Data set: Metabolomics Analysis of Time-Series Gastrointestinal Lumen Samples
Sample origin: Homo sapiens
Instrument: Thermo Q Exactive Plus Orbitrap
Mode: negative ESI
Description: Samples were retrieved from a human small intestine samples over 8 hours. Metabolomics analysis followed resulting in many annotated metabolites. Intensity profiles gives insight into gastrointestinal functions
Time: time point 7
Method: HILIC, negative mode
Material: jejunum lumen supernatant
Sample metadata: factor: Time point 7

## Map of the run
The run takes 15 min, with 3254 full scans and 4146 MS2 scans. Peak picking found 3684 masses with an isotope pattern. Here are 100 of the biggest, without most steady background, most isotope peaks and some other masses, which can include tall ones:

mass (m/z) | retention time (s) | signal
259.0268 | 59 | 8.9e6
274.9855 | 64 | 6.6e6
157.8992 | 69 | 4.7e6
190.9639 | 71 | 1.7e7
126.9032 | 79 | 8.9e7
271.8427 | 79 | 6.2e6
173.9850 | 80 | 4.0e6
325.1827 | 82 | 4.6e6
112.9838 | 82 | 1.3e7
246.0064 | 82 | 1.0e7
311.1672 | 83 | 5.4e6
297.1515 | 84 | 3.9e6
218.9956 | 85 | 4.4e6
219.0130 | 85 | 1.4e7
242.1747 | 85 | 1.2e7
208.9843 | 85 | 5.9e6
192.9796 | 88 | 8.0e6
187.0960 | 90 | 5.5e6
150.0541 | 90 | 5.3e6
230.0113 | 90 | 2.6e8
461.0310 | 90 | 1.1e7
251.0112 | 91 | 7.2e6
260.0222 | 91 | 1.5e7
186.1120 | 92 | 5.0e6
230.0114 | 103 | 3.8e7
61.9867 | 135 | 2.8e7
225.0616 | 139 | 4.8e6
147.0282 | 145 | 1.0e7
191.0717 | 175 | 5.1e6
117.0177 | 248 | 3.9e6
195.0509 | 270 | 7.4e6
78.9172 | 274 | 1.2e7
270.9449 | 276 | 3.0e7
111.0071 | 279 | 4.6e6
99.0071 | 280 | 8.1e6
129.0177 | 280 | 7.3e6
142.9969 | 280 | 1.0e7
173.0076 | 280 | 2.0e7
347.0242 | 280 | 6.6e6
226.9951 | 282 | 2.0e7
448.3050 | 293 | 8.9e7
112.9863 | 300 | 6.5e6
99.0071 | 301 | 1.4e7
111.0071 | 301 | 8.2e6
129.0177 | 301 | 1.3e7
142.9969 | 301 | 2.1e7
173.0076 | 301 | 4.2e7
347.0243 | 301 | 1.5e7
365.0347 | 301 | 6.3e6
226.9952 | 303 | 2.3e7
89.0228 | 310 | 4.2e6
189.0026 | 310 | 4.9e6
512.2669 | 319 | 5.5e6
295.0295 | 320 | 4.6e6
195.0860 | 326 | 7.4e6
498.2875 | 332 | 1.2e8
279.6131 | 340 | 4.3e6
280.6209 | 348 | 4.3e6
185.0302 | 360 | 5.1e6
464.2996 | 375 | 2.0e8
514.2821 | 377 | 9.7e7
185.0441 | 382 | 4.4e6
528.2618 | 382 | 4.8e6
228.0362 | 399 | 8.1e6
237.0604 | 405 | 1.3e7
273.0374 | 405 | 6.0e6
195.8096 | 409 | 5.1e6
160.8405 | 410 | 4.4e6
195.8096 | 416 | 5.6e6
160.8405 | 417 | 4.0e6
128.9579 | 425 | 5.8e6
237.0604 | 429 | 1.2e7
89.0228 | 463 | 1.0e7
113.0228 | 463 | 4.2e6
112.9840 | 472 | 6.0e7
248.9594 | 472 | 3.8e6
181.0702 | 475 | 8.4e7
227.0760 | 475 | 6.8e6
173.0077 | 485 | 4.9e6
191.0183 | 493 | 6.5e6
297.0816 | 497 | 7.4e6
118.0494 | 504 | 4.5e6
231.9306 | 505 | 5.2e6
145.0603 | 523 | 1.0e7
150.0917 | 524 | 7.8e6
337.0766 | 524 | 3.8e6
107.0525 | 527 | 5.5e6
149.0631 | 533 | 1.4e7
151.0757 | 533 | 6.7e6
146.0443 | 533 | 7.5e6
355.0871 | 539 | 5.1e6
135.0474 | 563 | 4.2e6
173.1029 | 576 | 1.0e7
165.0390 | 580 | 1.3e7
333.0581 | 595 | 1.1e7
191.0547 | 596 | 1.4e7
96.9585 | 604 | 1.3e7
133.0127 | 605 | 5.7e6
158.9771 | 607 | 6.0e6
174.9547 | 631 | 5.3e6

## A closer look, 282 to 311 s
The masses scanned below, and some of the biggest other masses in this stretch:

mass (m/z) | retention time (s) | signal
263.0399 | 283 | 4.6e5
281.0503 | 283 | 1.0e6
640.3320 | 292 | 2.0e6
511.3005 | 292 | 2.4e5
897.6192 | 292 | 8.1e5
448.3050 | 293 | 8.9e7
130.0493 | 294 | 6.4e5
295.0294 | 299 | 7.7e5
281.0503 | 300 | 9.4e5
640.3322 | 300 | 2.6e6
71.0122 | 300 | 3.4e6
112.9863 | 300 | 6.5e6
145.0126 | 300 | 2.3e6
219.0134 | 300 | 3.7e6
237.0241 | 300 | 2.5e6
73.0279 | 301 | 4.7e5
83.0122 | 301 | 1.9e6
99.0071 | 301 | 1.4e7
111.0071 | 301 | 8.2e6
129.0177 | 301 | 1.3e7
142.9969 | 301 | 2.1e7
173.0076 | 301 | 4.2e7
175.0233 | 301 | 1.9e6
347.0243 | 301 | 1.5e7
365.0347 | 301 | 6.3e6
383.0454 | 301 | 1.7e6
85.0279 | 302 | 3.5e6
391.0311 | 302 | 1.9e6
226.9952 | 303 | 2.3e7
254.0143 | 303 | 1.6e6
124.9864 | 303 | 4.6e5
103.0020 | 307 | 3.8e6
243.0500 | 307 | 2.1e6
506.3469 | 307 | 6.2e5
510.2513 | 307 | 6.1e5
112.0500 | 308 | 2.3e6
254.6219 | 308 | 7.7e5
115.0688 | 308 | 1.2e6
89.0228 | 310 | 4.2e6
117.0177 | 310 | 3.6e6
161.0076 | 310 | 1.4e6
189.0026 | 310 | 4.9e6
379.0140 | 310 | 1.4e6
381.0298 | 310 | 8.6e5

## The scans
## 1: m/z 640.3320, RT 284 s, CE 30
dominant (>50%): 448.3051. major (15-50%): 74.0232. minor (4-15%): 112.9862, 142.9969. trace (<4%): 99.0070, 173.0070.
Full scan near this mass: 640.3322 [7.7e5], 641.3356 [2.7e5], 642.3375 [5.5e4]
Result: Fragments with one fitting formula: 142.9969 C5H3O5-, 74.0232 C2H4NO2-. Commonly read as 74.0232 (glycinate), though other structures fit. Candidate ion formulas, none certain: C32H50NO12-, score 0.38.

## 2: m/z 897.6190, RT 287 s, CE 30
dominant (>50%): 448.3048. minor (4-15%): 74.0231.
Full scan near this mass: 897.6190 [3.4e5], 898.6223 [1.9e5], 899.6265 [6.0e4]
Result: Assigned product ions: 448.3048 C26H42NO5-, 74.0231 C2H4NO2-. Best ion formula, uncertain: C52H85N2O10-. Estimated probability 0.76.

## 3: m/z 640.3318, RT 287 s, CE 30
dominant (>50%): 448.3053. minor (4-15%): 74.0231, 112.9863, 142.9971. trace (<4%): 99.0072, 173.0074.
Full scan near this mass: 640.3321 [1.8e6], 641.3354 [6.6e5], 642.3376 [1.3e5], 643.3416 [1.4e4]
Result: Candidate ion formulas, none certain: C32H50NO12-, score 0.51. The first would be C32H51NO12 as [M-H]-. If C32H50NO12-: fragments: 448.3053 C26H42NO5-, 142.9971 C5H3O5-, 112.9863 C4HO4-, 74.0231 C2H4NO2-.

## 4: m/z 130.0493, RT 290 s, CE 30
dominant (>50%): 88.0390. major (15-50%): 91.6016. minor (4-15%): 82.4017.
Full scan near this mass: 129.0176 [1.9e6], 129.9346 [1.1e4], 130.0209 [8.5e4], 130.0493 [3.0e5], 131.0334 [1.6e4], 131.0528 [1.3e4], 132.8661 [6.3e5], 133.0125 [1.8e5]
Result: Mass differences fit C2H2O to 88.0390. C5H8NO3-; most likely C5H9NO3 as [M-H]-. No structure assigned. A better scan would help confirm this. Estimated probability 0.78.
Chance of each structure for C5H9NO3 [M-H]-:
- N-acetylalanine, CC(=O)NC(C)C(=O)O, p=0.19
- N-Acetyl-beta-alanine, CC(=O)NCCC(=O)O, p=0.05
- 2-[acetyl(methyl)amino]acetic acid, CC(=O)N(C)CC(=O)O, p=0.04
- none of these, p=0.72

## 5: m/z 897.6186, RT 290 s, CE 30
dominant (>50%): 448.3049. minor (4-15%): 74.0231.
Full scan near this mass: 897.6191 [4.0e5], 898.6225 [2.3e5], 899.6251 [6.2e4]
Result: Best ion formula, uncertain: C52H85N2O10-. Estimated probability 0.76.

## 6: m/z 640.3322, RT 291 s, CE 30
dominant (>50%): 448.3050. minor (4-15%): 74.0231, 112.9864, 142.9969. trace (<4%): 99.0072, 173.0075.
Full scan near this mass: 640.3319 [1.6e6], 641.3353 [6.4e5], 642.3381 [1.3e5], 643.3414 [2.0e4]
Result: Candidate ion formulas, none certain: C32H50NO12-, score 0.54. The first would be C32H51NO12 as [M-H]-. If C32H50NO12-: fragment formulas: 448.3050 C26H42NO5-, 142.9969 C5H3O5-, 112.9864 C4HO4-, 74.0231 C2H4NO2-.

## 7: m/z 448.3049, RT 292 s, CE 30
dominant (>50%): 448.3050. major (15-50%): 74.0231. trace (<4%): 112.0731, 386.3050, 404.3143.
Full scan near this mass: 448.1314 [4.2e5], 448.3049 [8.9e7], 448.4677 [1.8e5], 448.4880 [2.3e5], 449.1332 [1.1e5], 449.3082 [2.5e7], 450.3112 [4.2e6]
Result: Fragments: 386.3050 C25H40NO2-, 74.0231 C2H4NO2-. [M-H]- of C26H43NO5: Glycoursodeoxycholic acid, CC(CCC(=O)NCC(=O)O)C1CCC2C3C(O)CC4CC(O)CCC4(C)C3CCC12C, or an isomer much like it. Estimated probability 0.95. Class: Steroids and steroid derivatives.

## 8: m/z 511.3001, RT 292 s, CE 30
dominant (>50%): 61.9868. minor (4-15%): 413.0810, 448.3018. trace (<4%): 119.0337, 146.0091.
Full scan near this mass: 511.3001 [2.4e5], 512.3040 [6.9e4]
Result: Appears at about the same time as scan 7, and together they fit one molecule, C26H43NO5, as [M-H]- there and [M+NO3]- here. Going by this scan only: Candidate ion formulas, none certain: C26H43N2O8-, score 0.18.

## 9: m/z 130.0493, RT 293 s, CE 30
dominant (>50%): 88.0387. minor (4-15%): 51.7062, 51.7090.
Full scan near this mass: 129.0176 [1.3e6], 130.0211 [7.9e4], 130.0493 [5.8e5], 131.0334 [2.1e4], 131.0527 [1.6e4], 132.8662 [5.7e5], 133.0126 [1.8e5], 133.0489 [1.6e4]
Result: Mass differences fit C2H2O to 88.0387. C5H8NO3-; most likely C5H9NO3 as [M-H]-. No structure assigned. A better scan would help confirm this. Estimated probability 0.78.
Chance of each structure for C5H9NO3 [M-H]-:
- N-acetylalanine, CC(=O)NC(C)C(=O)O, p=0.19
- N-Acetyl-beta-alanine, CC(=O)NCCC(=O)O, p=0.05
- 2-[acetyl(methyl)amino]acetic acid, CC(=O)N(C)CC(=O)O, p=0.04
- none of these, p=0.72

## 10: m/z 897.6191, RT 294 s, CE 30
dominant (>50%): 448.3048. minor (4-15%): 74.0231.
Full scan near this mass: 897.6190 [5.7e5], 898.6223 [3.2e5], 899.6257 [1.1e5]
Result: Comes out with scan 7, and together they fit one molecule, C26H43NO5, as [M-H]- there and [2M-H]- here. That would make the ion C52H85N2O10-.

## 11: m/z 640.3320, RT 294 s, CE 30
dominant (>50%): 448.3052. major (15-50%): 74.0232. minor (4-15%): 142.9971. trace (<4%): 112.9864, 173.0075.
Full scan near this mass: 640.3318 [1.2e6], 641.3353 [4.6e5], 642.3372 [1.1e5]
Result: Fragments with one fitting formula: 74.0232 C2H4NO2-. Commonly read as 74.0232 (glycinate), though other structures fit. Candidate ion formulas, none certain: C32H50NO12-, score 0.37.

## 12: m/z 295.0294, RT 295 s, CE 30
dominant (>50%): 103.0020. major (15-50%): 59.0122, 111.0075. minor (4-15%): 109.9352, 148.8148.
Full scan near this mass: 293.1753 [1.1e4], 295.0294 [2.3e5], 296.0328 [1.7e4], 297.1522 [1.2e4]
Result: Best ion formula, uncertain: C9H11O11-. Estimated probability 0.53.
Chance of each structure for C9H12O11 [M-H]-:
- O=COC1OC(OC(C(=O)O)C(=O)O)C(O)C(O)C1O, p=0.35
- none of these, p=0.65

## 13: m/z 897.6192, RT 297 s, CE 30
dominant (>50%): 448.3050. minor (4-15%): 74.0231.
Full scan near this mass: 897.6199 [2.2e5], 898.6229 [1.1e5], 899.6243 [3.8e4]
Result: Appears at about the same time as scan 7, and the two masses fit one molecule, C26H43NO5, as [M-H]- there and [2M-H]- here. The ion is then C52H85N2O10-.

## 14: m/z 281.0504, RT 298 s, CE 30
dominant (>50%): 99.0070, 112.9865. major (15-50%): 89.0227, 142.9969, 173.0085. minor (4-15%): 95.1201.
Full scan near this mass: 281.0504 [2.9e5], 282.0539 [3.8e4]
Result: Best ion formula, uncertain: C9H13O10-. Another ion of the same compound would help confirm this. Estimated probability 0.88.

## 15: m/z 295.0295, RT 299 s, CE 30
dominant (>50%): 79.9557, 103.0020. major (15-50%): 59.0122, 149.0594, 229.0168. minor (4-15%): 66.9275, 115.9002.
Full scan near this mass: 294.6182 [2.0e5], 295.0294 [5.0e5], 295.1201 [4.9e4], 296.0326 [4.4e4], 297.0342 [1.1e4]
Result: Fragments with one fitting formula: 103.0020 C3H3O4-, 59.0122 C2H3O2-. Candidate ion formulas, none certain: C10H15O6S2-, score 0.28.

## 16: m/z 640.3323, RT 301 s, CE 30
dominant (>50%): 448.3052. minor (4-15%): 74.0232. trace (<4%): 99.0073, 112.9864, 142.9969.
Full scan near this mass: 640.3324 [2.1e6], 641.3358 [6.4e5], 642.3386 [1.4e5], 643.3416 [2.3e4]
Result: Fragments with one fitting formula: 74.0232 C2H4NO2-. Candidate ion formulas, none certain: C32H50NO12-, score 0.37.

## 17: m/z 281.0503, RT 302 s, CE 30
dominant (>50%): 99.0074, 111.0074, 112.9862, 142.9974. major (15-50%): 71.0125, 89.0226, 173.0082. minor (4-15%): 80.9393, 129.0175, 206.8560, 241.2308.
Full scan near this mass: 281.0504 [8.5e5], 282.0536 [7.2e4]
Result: Best ion formula, uncertain: C9H13O10-. Estimated probability 0.69.
Chance of each structure for C9H14O10 [M-H]-:
- 2,3,5-trihydroxy-4-(2-hydroxypropanoyloxy)hexanedioic acid, CC(O)C(=O)OC(C(O)C(=O)O)C(O)C(O)C(=O)O, p=0.06
- O=C(O)CC(O)(CC(=O)OC(O)C(O)CO)C(=O)O, p=0.04
- O=C(O)C(C(=O)O)C1(O)OC(CO)C(O)C(O)C1O (in silico), p=0.03
- none of these, p=0.87

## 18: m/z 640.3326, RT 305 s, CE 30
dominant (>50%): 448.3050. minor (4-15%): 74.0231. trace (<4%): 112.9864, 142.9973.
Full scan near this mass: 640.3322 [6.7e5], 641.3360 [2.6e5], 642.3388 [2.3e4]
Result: Fragments with one fitting formula: 74.0231 C2H4NO2-. Candidate ion formulas, none certain: C32H50NO12-, score 0.28.

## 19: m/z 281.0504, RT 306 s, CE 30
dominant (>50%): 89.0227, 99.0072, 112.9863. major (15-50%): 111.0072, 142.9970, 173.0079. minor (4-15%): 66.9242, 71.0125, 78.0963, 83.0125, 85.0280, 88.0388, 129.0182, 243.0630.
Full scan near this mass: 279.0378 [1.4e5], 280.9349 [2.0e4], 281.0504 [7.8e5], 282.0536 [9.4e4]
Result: Best ion formula, uncertain: C9H13O10-. Estimated probability 0.69.
Chance of each structure for C9H14O10 [M-H]-:
- 2,3,5-trihydroxy-4-(2-hydroxypropanoyloxy)hexanedioic acid, CC(O)C(=O)OC(C(O)C(=O)O)C(O)C(O)C(=O)O, p=0.06
- O=C(O)CC(O)(CC(=O)OC(O)C(O)CO)C(=O)O, p=0.04
- O=C(O)C(C(=O)O)C1(O)OC(CO)C(O)C(O)C1O (in silico), p=0.03
- none of these, p=0.87

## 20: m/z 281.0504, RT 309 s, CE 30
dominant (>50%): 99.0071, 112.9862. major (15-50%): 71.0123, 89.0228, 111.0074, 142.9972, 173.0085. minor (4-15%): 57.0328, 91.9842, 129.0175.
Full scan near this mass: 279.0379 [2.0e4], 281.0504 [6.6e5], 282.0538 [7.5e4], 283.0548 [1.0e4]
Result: Best ion formula, uncertain: C9H13O10-. Estimated probability 0.69.
Chance of each structure for C9H14O10 [M-H]-:
- 2,3,5-trihydroxy-4-(2-hydroxypropanoyloxy)hexanedioic acid, CC(O)C(=O)OC(C(O)C(=O)O)C(O)C(O)C(=O)O, p=0.06
- O=C(O)CC(O)(CC(=O)OC(O)C(O)CO)C(=O)O, p=0.04
- O=C(O)C(C(=O)O)C1(O)OC(CO)C(O)C(O)C1O (in silico), p=0.03
- none of these, p=0.87

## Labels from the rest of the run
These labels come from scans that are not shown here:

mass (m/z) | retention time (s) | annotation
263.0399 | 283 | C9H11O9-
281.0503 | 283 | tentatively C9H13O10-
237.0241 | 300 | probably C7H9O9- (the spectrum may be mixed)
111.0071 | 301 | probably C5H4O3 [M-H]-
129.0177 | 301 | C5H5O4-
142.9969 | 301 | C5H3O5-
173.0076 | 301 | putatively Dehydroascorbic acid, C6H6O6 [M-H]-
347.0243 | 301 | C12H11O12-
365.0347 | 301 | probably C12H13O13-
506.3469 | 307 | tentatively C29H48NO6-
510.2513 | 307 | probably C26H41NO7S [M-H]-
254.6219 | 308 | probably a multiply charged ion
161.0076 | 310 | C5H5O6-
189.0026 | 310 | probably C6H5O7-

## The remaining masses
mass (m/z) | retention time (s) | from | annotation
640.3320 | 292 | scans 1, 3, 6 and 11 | no label
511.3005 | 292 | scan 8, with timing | probably [M+NO3]- of the molecule that gives 448.3050 (Glycoursodeoxycholic acid or an isomer)
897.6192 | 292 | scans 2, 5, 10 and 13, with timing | probably [2M-H]- of the molecule that gives 448.3050 (Glycoursodeoxycholic acid or an isomer)
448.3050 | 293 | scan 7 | Glycoursodeoxycholic acid or an isomer, C26H43NO5 [M-H]-
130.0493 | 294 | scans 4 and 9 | probably C5H9NO3 [M-H]-
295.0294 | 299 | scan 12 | tentatively C9H11O11-
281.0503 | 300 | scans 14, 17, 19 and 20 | tentatively C9H13O10-
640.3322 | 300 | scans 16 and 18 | no label
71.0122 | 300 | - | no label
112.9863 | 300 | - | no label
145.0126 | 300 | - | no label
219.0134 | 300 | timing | probably [M+HCOO]- of the molecule that gives 173.0076 (putatively Dehydroascorbic acid)
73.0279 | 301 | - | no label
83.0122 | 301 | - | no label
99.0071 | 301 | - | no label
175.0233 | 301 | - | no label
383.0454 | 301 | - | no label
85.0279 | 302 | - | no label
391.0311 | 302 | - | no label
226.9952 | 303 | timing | probably [M+Cl]- of the molecule that gives 237.0241 (C6H8O7)
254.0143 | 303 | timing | probably [M+NO3]- of the molecule that gives 237.0241 (C6H8O7)
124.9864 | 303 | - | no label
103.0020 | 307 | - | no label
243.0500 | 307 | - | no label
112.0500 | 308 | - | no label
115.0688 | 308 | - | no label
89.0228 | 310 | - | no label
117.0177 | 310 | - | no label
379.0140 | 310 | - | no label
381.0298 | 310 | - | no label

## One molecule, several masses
- At 293 s, 3 masses probably come from one molecule, Glycoursodeoxycholic acid or an isomer (C26H43NO5): 448.3050 [M-H]-, 511.3005 [M+NO3]- and 897.6192 [2M-H]-.
- At 300 s, 3 masses probably come from one molecule, C6H8O7: 237.0241 [M+HCOO]-, 226.9952 [M+Cl]- and 254.0143 [M+NO3]-.
- At 301 s, 2 masses probably come from one molecule, putatively Dehydroascorbic acid (C6H6O6): 173.0076 [M-H]- and 219.0134 [M+HCOO]-.